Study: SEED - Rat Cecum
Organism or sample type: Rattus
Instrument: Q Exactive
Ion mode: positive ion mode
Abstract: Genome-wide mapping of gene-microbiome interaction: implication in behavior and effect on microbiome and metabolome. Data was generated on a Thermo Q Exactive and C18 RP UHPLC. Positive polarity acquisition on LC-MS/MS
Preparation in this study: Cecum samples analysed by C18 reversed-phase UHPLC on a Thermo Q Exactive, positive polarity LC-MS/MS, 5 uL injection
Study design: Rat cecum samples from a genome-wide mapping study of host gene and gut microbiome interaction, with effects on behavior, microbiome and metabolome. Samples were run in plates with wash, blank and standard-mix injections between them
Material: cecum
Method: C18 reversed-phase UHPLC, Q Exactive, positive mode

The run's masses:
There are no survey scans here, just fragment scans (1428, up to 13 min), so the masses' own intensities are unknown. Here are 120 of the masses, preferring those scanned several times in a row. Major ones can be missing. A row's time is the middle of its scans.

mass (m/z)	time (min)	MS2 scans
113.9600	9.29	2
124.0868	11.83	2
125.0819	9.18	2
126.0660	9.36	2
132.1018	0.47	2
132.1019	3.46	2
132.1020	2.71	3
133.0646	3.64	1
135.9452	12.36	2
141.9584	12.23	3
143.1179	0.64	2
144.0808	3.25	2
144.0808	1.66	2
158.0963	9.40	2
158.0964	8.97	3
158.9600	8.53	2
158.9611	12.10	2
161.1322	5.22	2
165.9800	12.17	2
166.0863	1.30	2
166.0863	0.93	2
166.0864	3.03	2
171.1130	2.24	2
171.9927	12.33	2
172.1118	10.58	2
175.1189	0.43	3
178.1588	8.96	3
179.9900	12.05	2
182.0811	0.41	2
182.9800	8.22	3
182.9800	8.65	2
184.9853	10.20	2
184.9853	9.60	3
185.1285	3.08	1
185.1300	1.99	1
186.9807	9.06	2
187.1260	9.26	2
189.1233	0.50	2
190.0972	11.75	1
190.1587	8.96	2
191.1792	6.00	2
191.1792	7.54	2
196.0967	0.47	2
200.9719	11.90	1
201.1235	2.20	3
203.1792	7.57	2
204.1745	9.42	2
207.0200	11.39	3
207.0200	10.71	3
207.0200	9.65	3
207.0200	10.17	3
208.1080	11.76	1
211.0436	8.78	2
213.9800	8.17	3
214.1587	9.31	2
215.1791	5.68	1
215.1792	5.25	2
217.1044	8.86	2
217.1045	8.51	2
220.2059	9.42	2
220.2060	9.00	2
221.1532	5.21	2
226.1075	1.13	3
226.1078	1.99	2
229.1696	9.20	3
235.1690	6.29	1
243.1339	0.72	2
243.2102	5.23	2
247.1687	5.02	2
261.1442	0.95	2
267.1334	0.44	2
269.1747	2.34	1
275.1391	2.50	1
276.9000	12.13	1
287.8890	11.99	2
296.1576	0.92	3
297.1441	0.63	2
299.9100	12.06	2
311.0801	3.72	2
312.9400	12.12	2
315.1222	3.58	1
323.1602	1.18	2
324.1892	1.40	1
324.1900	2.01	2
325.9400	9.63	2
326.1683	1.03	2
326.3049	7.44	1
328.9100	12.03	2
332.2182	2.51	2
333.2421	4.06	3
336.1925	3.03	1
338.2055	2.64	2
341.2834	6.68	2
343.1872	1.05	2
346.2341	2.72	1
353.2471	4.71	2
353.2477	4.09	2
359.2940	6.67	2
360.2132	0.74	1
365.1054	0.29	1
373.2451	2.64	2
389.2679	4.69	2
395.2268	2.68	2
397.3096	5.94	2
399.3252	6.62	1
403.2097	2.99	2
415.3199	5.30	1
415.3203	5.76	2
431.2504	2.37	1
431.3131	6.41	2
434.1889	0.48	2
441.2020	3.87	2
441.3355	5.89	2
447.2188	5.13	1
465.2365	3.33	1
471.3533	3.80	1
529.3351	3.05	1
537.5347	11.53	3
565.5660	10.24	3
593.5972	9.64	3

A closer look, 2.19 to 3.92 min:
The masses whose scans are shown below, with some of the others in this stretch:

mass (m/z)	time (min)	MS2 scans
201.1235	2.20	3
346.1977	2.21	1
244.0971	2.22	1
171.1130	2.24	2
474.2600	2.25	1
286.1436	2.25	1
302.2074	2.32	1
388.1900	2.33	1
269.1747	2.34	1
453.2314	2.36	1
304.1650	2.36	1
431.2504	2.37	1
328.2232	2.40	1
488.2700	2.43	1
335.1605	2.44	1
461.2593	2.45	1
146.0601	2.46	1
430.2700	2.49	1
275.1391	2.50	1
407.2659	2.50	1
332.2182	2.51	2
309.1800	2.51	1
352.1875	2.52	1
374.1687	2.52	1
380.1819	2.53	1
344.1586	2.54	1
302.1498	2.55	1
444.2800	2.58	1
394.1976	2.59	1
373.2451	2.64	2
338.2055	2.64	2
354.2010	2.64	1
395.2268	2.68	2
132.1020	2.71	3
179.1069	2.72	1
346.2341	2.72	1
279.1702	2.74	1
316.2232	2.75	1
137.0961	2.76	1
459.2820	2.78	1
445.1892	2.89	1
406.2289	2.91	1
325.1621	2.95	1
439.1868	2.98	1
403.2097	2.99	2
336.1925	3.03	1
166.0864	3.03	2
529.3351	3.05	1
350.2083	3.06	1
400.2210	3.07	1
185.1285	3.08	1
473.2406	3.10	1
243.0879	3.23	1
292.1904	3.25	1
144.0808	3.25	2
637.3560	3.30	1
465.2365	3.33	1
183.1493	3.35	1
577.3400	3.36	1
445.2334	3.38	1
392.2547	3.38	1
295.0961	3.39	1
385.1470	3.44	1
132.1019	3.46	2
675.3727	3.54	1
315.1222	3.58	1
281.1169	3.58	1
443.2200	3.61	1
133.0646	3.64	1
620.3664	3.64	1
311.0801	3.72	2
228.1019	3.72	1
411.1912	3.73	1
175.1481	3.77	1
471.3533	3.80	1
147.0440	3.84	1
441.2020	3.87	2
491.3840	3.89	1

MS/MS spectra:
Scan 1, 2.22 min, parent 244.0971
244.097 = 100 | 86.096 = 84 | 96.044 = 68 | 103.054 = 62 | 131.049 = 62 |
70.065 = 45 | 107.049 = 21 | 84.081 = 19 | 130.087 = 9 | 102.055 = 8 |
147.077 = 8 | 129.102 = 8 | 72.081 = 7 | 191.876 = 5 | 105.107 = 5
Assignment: Ion formula probably C14H14NO3+.
Fragment ions:
- 70.065 = C4H8N+
- 96.044 = C5H6NO+
- 102.055 = C4H8NO2+
- 103.054 = C8H7+
- 107.049 = C7H7O+
- 131.049 = C9H7O+
- 244.097 = precursor

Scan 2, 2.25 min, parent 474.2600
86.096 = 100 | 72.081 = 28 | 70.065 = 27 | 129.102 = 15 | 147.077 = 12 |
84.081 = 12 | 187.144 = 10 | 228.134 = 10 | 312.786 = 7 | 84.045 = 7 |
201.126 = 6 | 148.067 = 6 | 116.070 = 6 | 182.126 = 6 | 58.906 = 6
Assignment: By mass alone: 129.102 C6H13N2O+, 116.070 C5H10NO2+, 86.096 C5H12N+, 84.081 C5H10N+, 84.045 C4H6NO+, 72.081 C4H10N+, 70.065 C4H8N+.

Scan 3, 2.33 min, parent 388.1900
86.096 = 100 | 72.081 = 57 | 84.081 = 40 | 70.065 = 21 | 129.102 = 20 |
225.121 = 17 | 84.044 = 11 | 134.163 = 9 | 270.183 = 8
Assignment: By mass alone: 129.102 C6H13N2O+, 86.096 C5H12N+, 84.081 C5H10N+, 84.044 C4H6NO+, 72.081 C4H10N+, 70.065 C4H8N+.

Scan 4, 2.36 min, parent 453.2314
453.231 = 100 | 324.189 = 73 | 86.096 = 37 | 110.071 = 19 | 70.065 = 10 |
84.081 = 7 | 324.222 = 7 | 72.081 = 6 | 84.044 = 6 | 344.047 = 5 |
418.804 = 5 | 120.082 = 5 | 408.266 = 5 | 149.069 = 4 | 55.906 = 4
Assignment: Likely formula C19H34N4O7 ([M+Na]+, ion C19H34N4NaO7+). Another ion of the same compound would help confirm this.
Fragment ions:
- 70.065 = C4H8N+
- 72.081 = C4H10N+
- 84.044 = C4H6NO+
- 84.081 = C5H10N+
- 86.096 = C5H12N+
- 110.071 = C5H8N3+
- 149.069 = C6H10N2NaO+
- 324.189 = C14H27N3NaO4+
- 453.231 = precursor

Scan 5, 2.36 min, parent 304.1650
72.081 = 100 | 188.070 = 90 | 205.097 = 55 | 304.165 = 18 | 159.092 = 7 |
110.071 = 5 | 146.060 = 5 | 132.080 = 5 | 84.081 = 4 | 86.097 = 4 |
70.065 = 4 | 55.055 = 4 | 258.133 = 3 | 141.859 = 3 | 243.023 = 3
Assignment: Putatively Val-trp (C16H21N3O3, [M+H]+): CC(C)C(N)C(=O)NC(Cc1c[nH]c2ccccc12)C(=O)O.
Fragment ions:
- 55.055 = C4H7+
- 70.065 = C4H8N+
- 72.081 = C4H10N+ valine immonium
- 84.081 = C5H10N+
- 86.097 = C5H12N+
- 110.071 = C5H8N3+
- 132.080 = C9H10N+ from *Cc1c[nH]c2ccccc12
- 146.060 = C9H8NO+
- 159.092 = C10H11N2+ tryptophan immonium
- 188.070 = C11H10NO2+ from *C(Cc1c[nH]c2ccccc12)C(=O)O
- 205.097 = C11H13N2O2+ from *NC(Cc1c[nH]c2ccccc12)C(=O)O
- 304.165 = precursor

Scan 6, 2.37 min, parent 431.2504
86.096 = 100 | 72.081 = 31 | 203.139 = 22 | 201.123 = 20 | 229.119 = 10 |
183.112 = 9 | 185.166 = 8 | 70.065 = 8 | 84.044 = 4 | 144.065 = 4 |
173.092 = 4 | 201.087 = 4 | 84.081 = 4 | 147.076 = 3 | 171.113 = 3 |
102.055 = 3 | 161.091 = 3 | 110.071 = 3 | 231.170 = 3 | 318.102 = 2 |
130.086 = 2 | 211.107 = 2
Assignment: Elutes with scan 4, and together they fit one molecule, C19H34N4O7, as [M+Na]+ there and [M+H]+ here. The ion is then C19H35N4O7+.
Fragment ions:
- 70.065 = C4H8N+
- 72.081 = C4H10N+
- 84.044 = C4H6NO+
- 86.096 = C5H12N+
- 144.065 = C6H10NO3+
- 183.112 = C9H15N2O2+
- 185.166 = C10H21N2O+
- 201.123 = C9H17N2O3+
- 203.139 = C9H19N2O3+
- 229.119 = C10H17N2O4+

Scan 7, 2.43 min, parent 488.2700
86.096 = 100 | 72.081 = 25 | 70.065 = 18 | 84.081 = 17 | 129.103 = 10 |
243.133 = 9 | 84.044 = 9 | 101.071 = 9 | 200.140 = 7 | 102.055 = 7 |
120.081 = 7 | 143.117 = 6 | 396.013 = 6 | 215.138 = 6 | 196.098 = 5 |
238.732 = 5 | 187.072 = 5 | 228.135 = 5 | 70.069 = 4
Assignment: Ion formula probably C21H38N5O8+.
Fragment ions:
- 70.065 = C4H8N+
- 72.081 = C4H10N+
- 84.044 = C4H6NO+
- 84.081 = C5H10N+
- 86.096 = C5H12N+
- 101.071 = C4H9N2O+
- 102.055 = C4H8NO2+
- 120.081 = C8H10N+
- 129.103 = C6H13N2O+
- 143.117 = C7H15N2O+
- 187.072 = C7H11N2O4+
- 196.098 = C10H14NO3+
- 200.140 = C9H18N3O2+
- 215.138 = C10H19N2O3+
- 243.133 = C11H19N2O4+

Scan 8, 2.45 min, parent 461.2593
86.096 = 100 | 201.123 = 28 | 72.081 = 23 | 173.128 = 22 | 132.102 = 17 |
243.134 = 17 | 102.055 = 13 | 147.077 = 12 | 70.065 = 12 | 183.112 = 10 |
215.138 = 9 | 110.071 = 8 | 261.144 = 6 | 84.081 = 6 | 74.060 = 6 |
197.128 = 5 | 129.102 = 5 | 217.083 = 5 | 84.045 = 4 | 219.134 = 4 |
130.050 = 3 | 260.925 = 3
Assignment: Likely formula C20H36N4O8 ([M+H]+, ion C20H37N4O8+).
Fragment ions:
- 70.065 = C4H8N+
- 72.081 = C4H10N+
- 74.060 = C3H8NO+
- 84.045 = C4H6NO+
- 84.081 = C5H10N+
- 86.096 = C5H12N+
- 102.055 = C4H8NO2+
- 110.071 = C5H8N3+
- 129.102 = C6H13N2O+
- 132.102 = C6H14NO2+
- 147.077 = C5H11N2O3+
- 173.128 = C8H17N2O2+
- 183.112 = C9H15N2O2+
- 197.128 = C10H17N2O2+
- 201.123 = C9H17N2O3+
- 215.138 = C10H19N2O3+
- 217.083 = C8H13N2O5+
- 243.134 = C11H19N2O4+
- 261.144 = C11H21N2O5+

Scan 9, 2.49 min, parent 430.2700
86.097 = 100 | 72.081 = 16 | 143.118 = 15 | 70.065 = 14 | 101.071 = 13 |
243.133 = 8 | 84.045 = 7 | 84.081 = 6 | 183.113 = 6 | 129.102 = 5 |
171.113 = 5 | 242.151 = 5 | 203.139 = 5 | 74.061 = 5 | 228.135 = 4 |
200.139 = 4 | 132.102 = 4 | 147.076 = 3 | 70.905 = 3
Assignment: Candidate ion formulas, none certain: C24H36N3O4+ 0.54. If right, neutral C24H35N3O4, [M+H]+. Assuming C24H36N3O4+: fragment formulas: 243.133 C11H19N2O4+, 228.135 C10H18N3O3+, 203.139 C9H19N2O3+, 200.139 C9H18N3O2+, 183.113 C9H15N2O2+, 171.113 C8H15N2O2+, 143.118 C7H15N2O+, 129.102 C6H13N2O+, 101.071 C4H9N2O+, 86.097 C5H12N+, 84.081 C5H10N+, 84.045 C4H6NO+, 74.061 C3H8NO+, 72.081 C4H10N+, 70.065 C4H8N+.

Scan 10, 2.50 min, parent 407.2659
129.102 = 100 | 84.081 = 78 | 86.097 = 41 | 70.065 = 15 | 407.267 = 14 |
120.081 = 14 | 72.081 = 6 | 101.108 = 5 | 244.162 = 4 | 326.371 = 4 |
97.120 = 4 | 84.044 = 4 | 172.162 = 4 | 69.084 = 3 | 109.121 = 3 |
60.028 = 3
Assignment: Likely formula C21H34N4O4 ([M+H]+, ion C21H35N4O4+). Likely class: Polypeptides.
Fragment ions:
- 70.065 = C4H8N+
- 72.081 = C4H10N+
- 84.081 = C5H10N+
- 86.097 = C5H12N+
- 101.108 = C5H13N2+
- 120.081 = C8H10N+
- 129.102 = C6H13N2O+
- 407.267 = precursor
Ranked candidates for C21H34N4O4 [M+H]+:
- Lys-Leu-Phe, CC(C)CC(NC(=O)C(N)CCCCN)C(=O)NC(Cc1ccccc1)C(=O)O: 0.17
- Lys-Ile-Phe, CCC(C)C(NC(=O)C(N)CCCCN)C(=O)NC(Cc1ccccc1)C(=O)O: 0.12
- Leu-Lys-Phe, CC(C)CC(N)C(=O)NC(CCCCN)C(=O)NC(Cc1ccccc1)C(=O)O: 0.05
- not listed: 0.66

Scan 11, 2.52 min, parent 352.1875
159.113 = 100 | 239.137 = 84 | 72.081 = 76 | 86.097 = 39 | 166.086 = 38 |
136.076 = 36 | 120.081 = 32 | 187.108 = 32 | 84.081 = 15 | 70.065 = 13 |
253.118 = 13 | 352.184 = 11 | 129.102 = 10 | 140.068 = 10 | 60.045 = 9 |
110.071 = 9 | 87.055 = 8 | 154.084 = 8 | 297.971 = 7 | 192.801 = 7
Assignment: [M+H]+ of C17H25N3O5; a weak lead is Val-Ser-Phe, CC(C)C(N)C(=O)NC(CO)C(=O)NC(Cc1ccccc1)C(=O)O or something close to it. Likely class: Polypeptides.
Fragment ions:
- 60.045 = C2H6NO+
- 70.065 = C4H8N+
- 72.081 = C4H10N+
- 84.081 = C5H10N+
- 86.097 = C5H12N+
- 87.055 = C3H7N2O+
- 110.071 = C5H8N3+
- 120.081 = C8H10N+
- 129.102 = C6H13N2O+
- 136.076 = C8H10NO+
- 159.113 = C7H15N2O2+
- 166.086 = C9H12NO2+
- 187.108 = C8H15N2O3+
- 253.118 = C12H17N2O4+ (loss of C5H9NO)
- 352.184 = precursor

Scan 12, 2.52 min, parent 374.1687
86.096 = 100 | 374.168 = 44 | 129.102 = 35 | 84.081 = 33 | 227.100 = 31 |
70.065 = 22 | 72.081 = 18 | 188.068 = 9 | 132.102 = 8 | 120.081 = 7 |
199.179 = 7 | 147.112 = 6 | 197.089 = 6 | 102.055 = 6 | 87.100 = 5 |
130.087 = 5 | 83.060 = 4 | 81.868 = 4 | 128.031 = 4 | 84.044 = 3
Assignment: Appears at about the same time as scan 11, and together they fit one molecule, C17H25N3O5, as [M+H]+ there and [M+Na]+ here. [M+Na]+ of C17H25N3O5; a weak lead is Val-Ser-Phe, CC(C)C(N)C(=O)NC(CO)C(=O)NC(Cc1ccccc1)C(=O)O or something close to it. Likely class: Polypeptides. Another ion of the same compound would help confirm this.
Fragment ions:
- 70.065 = C4H8N+
- 72.081 = C4H10N+
- 84.081 = C5H10N+
- 86.096 = C5H12N+
- 102.055 = C4H8NO2+
- 120.081 = C8H10N+
- 129.102 = C6H13N2O+
- 130.087 = C6H12NO2+
- 132.102 = C6H14NO2+
- 147.112 = C6H15N2O2+
- 188.068 = C9H11NNaO2+
- 197.089 = C7H14N2NaO3+
- 227.100 = C8H16N2NaO4+
- 374.168 = precursor

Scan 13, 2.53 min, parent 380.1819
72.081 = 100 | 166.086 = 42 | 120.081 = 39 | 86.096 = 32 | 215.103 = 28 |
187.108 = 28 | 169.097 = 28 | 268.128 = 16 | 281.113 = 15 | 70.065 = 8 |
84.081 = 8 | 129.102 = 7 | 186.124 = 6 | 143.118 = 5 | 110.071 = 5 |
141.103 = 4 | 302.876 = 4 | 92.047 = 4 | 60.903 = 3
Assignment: [M+H]+ of C18H25N3O6; a weak lead is Val-Asp-Phe, CC(C)C(N)C(=O)NC(CC(=O)O)C(=O)NC(Cc1ccccc1)C(=O)O or something close to it. Likely class: Polypeptides.
Fragment ions:
- 70.065 = C4H8N+
- 72.081 = C4H10N+
- 84.081 = C5H10N+
- 86.096 = C5H12N+
- 110.071 = C5H8N3+
- 120.081 = C8H10N+
- 129.102 = C6H13N2O+
- 141.103 = C7H13N2O+
- 143.118 = C7H15N2O+
- 166.086 = C9H12NO2+
- 169.097 = C8H13N2O2+
- 186.124 = C8H16N3O2+
- 187.108 = C8H15N2O3+
- 215.103 = C9H15N2O4+
- 268.128 = C12H18N3O4+
- 281.113 = C13H17N2O5+ (loss of C5H9NO)

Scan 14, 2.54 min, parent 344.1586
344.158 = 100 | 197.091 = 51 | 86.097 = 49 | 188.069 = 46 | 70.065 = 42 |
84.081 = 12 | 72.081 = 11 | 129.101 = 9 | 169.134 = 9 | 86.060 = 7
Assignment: Likely formula C16H23N3O4 ([M+Na]+, ion C16H23N3NaO4+).
Fragment ions:
- 70.065 = C4H8N+
- 72.081 = C4H10N+
- 84.081 = C5H10N+
- 86.060 = C4H8NO+
- 86.097 = C5H12N+
- 129.101 = C6H13N2O+
- 169.134 = C9H17N2O+
- 188.069 = C9H11NNaO2+
- 197.091 = C7H14N2NaO3+
- 344.158 = precursor

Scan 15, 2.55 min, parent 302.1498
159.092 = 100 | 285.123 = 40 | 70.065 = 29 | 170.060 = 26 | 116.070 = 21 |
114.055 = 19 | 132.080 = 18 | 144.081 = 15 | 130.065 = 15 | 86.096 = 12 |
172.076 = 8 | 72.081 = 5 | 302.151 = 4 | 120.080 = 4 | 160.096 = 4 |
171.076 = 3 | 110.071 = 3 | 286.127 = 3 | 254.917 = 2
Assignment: trp-pro, NC(Cc1c[nH]c2ccccc12)C(=O)N1CCCC1C(=O)O or a close isomer (C16H19N3O3, [M+H]+). Likely class: Carboxylic acids and derivatives.
Fragment ions:
- 70.065 = C4H8N+
- 72.081 = C4H10N+
- 86.096 = C5H12N+
- 114.055 = C5H8NO2+
- 116.070 = C5H10NO2+
- 130.065 = C9H8N+
- 132.080 = C9H10N+
- 144.081 = C10H10N+
- 159.092 = C10H11N2+
- 170.060 = C11H8NO+
- 172.076 = C11H10NO+
- 285.123 = C16H17N2O3+ (loss of NH3)
- 302.151 = precursor

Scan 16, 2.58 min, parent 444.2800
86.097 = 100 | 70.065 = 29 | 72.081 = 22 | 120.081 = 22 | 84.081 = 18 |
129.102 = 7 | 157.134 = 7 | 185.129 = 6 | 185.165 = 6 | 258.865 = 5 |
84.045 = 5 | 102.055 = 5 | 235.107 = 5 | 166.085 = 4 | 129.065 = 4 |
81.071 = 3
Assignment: Ion formula probably C20H38N5O6+. Another ion of the same compound would help confirm this.
Fragment ions:
- 70.065 = C4H8N+
- 72.081 = C4H10N+
- 84.045 = C4H6NO+
- 84.081 = C5H10N+
- 86.097 = C5H12N+
- 102.055 = C4H8NO2+
- 120.081 = C8H10N+
- 129.102 = C6H13N2O+
- 157.134 = C8H17N2O+
- 166.085 = C9H12NO2+
- 185.129 = C9H17N2O2+
- 185.165 = C10H21N2O+
- 235.107 = C12H15N2O3+

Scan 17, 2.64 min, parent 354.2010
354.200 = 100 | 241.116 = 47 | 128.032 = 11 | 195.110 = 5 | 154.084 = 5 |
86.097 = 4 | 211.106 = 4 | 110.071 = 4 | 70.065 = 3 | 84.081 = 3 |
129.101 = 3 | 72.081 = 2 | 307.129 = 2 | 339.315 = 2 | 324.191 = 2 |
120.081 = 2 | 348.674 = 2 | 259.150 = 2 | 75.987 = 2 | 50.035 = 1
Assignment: Likely formula C15H29N3O5 ([M+Na]+, ion C15H29N3NaO5+).
Fragment ions:
- 70.065 = C4H8N+
- 72.081 = C4H10N+
- 84.081 = C5H10N+
- 86.097 = C5H12N+
- 110.071 = C5H8N3+
- 120.081 = C8H10N+
- 128.032 = C3H7NNaO3+
- 129.101 = C6H13N2O+
- 154.084 = C6H13NNaO2+
- 195.110 = C8H16N2NaO2+
- 241.116 = C9H18N2NaO4+
- 259.150 = C11H24NaO5+ (loss of C4H5N3)
- 354.200 = precursor
Ranked candidates for C15H29N3O5 [M+Na]+:
- Ile-Ser-Ile, CCC(C)C(N)C(=O)NC(CO)C(=O)NC(C(=O)O)C(C)CC: 0.12
- not listed: 0.88

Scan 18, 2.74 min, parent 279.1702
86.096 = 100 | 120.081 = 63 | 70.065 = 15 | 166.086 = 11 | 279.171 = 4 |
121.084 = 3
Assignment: C15H22N2O3, seen as [M+H]+. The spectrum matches H-Leu-Phe-OH, CC(C)CC(N)C(=O)NC(Cc1ccccc1)C(=O)O (MSI level 2). No standard was run, so an isomer is possible. Compound class: Carboxylic acids and derivatives.
Fragment ions:
- 70.065 = C4H8N+
- 86.096 = C5H12N+
- 120.081 = C8H10N+
- 166.086 = C9H12NO2+
- 279.171 = precursor

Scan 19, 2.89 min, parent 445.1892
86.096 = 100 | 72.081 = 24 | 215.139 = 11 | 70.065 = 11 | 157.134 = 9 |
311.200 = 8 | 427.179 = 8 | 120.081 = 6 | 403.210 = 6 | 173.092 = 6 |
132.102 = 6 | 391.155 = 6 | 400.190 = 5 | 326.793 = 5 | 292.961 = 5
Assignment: By mass alone: 173.092 C7H13N2O3+, 157.134 C8H17N2O+, 132.102 C6H14NO2+, 120.081 C8H10N+, 86.096 C5H12N+, 72.081 C4H10N+, 70.065 C4H8N+. Candidate ion formulas, none certain: C23H30N2O5P+ 0.16.

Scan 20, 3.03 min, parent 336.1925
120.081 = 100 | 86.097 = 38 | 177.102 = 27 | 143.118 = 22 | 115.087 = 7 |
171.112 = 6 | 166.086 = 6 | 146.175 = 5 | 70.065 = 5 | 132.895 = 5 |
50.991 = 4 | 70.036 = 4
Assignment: [M+H]+ of C17H25N3O4; a weak lead is Gly-Leu-Phe, CC(C)CC(NC(=O)CN)C(=O)NC(Cc1ccccc1)C(=O)O or something close to it.
Fragment ions:
- 70.065 = C4H8N+
- 86.097 = C5H12N+
- 115.087 = C5H11N2O+
- 120.081 = C8H10N+
- 143.118 = C7H15N2O+
- 166.086 = C9H12NO2+
- 171.112 = C8H15N2O2+
- 177.102 = C10H13N2O+
Ranked candidates for C17H25N3O4 [M+H]+:
- Gly-Leu-Phe, CC(C)CC(NC(=O)CN)C(=O)NC(Cc1ccccc1)C(=O)O: 0.29
- Gly-Phe-Leu, CC(C)CC(NC(=O)C(Cc1ccccc1)NC(=O)CN)C(=O)O: 0.05
- Gly-Phe-Ile, CCC(C)C(NC(=O)C(Cc1ccccc1)NC(=O)CN)C(=O)O: 0.05
- Gly-Ile-Phe, CCC(C)C(NC(=O)CN)C(=O)NC(Cc1ccccc1)C(=O)O: 0.05
- not listed: 0.56

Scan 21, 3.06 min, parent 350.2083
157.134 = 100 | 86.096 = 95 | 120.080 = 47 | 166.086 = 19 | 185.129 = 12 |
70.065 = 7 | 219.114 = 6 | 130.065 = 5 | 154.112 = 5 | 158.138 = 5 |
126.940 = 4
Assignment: Likely Ile-Ala-Phe, CCC(C)C(N)C(=O)NC(C)C(=O)NC(Cc1ccccc1)C(=O)O or a close isomer (C18H27N3O4, [M+H]+). Likely class: Polypeptides.
Fragment ions:
- 70.065 = C4H8N+
- 86.096 = C5H12N+
- 120.080 = C8H10N+
- 130.065 = C9H8N+
- 157.134 = C8H17N2O+
- 166.086 = C9H12NO2+
- 185.129 = C9H17N2O2+
- 219.114 = C12H15N2O2+

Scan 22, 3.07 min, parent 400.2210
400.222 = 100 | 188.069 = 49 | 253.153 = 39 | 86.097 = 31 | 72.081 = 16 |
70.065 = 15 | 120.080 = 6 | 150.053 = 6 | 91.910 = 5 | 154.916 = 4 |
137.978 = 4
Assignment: [M+Na]+ of C20H31N3O4; a weak lead is Ile-Val-Phe, CCC(C)C(N)C(=O)NC(C(=O)NC(Cc1ccccc1)C(=O)O)C(C)C or something close to it. Likely class: Polypeptides.
Fragment ions:
- 70.065 = C4H8N+
- 72.081 = C4H10N+
- 86.097 = C5H12N+
- 120.080 = C8H10N+
- 150.053 = C6H9NNaO2+
- 188.069 = C9H11NNaO2+
- 253.153 = C11H22N2NaO3+
- 400.222 = precursor

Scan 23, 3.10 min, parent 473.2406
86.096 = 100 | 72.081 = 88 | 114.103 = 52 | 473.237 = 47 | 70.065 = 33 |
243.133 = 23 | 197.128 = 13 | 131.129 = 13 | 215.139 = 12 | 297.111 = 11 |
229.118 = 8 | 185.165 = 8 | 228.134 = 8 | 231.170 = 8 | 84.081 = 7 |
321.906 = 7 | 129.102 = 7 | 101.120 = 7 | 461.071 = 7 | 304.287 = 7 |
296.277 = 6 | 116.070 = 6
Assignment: By mass alone: 131.129 C5H15N4+, 129.102 C6H13N2O+, 114.103 C5H12N3+, 86.096 C5H12N+, 84.081 C5H10N+, 72.081 C4H10N+, 70.065 C4H8N+.

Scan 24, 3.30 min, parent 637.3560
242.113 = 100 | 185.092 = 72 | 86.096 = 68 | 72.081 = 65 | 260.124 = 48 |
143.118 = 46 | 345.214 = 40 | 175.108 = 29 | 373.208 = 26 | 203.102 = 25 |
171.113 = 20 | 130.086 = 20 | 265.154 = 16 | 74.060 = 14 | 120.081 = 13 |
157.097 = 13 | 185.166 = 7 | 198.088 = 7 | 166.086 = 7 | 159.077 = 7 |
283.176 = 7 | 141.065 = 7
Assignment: By mass alone: 171.113 C8H15N2O2+, 159.077 C6H11N2O3+, 157.097 C7H13N2O2+, 143.118 C7H15N2O+, 141.065 C6H9N2O2+, 130.086 C6H12NO2+, 120.081 C8H10N+, 86.096 C5H12N+, 74.060 C3H8NO+, 72.081 C4H10N+.

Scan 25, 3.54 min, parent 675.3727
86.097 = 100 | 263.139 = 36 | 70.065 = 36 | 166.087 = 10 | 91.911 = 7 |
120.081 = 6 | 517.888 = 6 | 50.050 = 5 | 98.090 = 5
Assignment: By mass alone: 166.087 C9H12NO2+, 120.081 C8H10N+, 86.097 C5H12N+, 70.065 C4H8N+.

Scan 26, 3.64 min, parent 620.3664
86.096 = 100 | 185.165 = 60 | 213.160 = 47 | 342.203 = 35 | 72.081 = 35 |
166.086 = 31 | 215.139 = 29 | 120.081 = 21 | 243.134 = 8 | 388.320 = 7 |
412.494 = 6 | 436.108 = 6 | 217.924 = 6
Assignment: [M+H]+ of C31H49N5O8; a weak lead is CC(C)CC(N)C(=O)NC(CCC(=O)O)C(=O)NC(C(=O)NC(CC(C)C)C(=O)NC(Cc1ccccc1)C(=O)O)C(C)C or something close to it.
Fragment ions:
- 72.081 = C4H10N+
- 86.096 = C5H12N+
- 120.081 = C8H10N+
- 166.086 = C9H12NO2+
- 185.165 = C10H21N2O+
- 213.160 = C11H21N2O2+
- 215.139 = C10H19N2O3+
- 243.134 = C11H19N2O4+
- 342.203 = C16H28N3O5+

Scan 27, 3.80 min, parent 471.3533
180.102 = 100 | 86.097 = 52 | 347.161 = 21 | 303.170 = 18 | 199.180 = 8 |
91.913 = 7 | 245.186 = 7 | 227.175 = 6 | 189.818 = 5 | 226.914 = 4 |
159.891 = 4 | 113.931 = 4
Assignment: Likely formula C24H46N4O5 ([M+H]+, ion C24H47N4O5+).
Fragment ions:
- 86.097 = C5H12N+
- 180.102 = C10H14NO2+
- 199.180 = C11H23N2O+
- 227.175 = C12H23N2O2+
- 245.186 = C12H25N2O3+

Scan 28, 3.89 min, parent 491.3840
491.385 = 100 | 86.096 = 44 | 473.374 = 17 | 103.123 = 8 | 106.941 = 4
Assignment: Likely formula C29H50N2O4 ([M+H]+, ion C29H51N2O4+). Likely class: Steroids and steroid derivatives.
Fragment ions:
- 86.096 = C5H12N+
- 103.123 = C5H15N2+
- 473.374 = C29H49N2O3+ (loss of H2O)
- 491.385 = precursor
Ranked candidates for C29H50N2O4 [M+H]+:
- CC(CCC(=O)NCCCCCN)C1CCC2C3C(O)CC4CC(O)CCC4(C)C3CC(=O)C12C (in silico): 0.11
- CC(CCC(=O)NCCCCCN)C1CCC2C3C(=O)C(O)C4CC(O)CCC4(C)C3CCC12C (in silico): 0.04
- not listed: 0.85

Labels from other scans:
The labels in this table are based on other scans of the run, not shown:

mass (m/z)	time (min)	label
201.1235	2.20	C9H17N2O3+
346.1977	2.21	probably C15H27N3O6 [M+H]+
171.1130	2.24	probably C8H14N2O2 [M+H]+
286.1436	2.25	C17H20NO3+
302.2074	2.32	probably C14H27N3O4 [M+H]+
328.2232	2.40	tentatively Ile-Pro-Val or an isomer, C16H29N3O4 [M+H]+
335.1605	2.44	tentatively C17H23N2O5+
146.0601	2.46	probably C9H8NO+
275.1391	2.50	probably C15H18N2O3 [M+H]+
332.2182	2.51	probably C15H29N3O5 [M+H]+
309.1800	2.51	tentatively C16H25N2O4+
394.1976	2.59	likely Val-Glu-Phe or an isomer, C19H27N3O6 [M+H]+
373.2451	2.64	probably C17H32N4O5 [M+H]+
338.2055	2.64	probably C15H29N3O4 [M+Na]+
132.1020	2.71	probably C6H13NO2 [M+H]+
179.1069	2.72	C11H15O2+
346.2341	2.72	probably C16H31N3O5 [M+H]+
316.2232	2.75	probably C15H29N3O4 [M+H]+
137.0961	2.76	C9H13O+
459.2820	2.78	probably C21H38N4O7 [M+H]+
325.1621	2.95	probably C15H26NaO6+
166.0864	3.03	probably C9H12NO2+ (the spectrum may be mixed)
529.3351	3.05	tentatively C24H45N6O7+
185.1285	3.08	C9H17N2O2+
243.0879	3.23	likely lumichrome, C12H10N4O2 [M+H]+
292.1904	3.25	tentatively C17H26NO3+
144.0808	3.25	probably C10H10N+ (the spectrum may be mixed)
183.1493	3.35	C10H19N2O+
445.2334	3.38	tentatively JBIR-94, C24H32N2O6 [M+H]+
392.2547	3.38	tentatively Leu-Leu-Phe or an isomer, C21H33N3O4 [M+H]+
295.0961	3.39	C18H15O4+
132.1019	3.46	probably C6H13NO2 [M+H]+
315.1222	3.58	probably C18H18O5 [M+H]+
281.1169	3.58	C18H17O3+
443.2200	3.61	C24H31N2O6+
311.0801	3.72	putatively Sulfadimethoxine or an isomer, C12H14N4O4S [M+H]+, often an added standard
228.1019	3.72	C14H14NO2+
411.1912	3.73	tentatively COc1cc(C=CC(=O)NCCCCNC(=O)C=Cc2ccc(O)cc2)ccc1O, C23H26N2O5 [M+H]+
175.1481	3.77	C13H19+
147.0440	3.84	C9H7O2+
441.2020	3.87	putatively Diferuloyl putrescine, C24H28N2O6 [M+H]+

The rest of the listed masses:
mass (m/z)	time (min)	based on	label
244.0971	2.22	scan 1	tentatively C14H14NO3+
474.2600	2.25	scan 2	no label
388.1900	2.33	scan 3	no label
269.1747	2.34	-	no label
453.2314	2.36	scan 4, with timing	probably [M+Na]+ of the molecule that gives 431.2504 (C19H34N4O7)
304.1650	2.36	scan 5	putatively Val-trp, C16H21N3O3 [M+H]+
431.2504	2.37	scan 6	probably C19H34N4O7 [M+H]+
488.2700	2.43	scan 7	tentatively C21H38N5O8+
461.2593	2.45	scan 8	probably C20H36N4O8 [M+H]+
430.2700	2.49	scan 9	no label
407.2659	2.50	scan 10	probably C21H34N4O4 [M+H]+
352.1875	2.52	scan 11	tentatively Val-Ser-Phe or an isomer, C17H25N3O5 [M+H]+
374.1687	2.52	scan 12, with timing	probably [M+Na]+ of the molecule that gives 352.1875 (tentatively Val-Ser-Phe or an isomer)
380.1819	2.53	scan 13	tentatively Val-Asp-Phe or an isomer, C18H25N3O6 [M+H]+
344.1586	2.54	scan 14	probably C16H23N3O4 [M+Na]+
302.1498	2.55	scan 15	trp-pro or an isomer, C16H19N3O3 [M+H]+
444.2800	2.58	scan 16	tentatively C20H38N5O6+
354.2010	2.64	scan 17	probably C15H29N3O5 [M+Na]+
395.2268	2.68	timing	probably [M+Na]+ of the molecule that gives 373.2451 (C17H32N4O5)
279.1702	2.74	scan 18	putatively H-Leu-Phe-OH or an isomer, C15H22N2O3 [M+H]+
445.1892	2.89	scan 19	no label
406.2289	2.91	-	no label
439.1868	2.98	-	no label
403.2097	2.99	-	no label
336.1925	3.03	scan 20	tentatively Gly-Leu-Phe or an isomer, C17H25N3O4 [M+H]+
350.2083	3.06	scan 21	likely Ile-Ala-Phe or an isomer, C18H27N3O4 [M+H]+
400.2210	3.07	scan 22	tentatively Ile-Val-Phe or an isomer, C20H31N3O4 [M+Na]+
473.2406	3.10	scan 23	no label
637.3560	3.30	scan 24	no label
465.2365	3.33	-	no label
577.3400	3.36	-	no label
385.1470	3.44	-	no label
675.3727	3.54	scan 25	no label
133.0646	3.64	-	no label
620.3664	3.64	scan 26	tentatively CC(C)CC(N)C(=O)NC(CCC(=O)O)C(=O)NC(C(=O)NC(CC(C)C)C(=O)NC(Cc1ccccc1)C(=O)O)C(C)C or an isomer, C31H49N5O8 [M+H]+
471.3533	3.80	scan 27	probably C24H46N4O5 [M+H]+
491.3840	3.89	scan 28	probably C29H50N2O4 [M+H]+

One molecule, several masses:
- At 2.37 min, 2 masses probably come from one molecule, C19H34N4O7: 431.2504 [M+H]+ and 453.2314 [M+Na]+.
- At 2.52 min, 2 masses probably come from one molecule, tentatively Val-Ser-Phe or an isomer (C17H25N3O5): 352.1875 [M+H]+ and 374.1687 [M+Na]+.
- At 2.64 min, 2 masses probably come from one molecule, C17H32N4O5: 373.2451 [M+H]+ and 395.2268 [M+Na]+.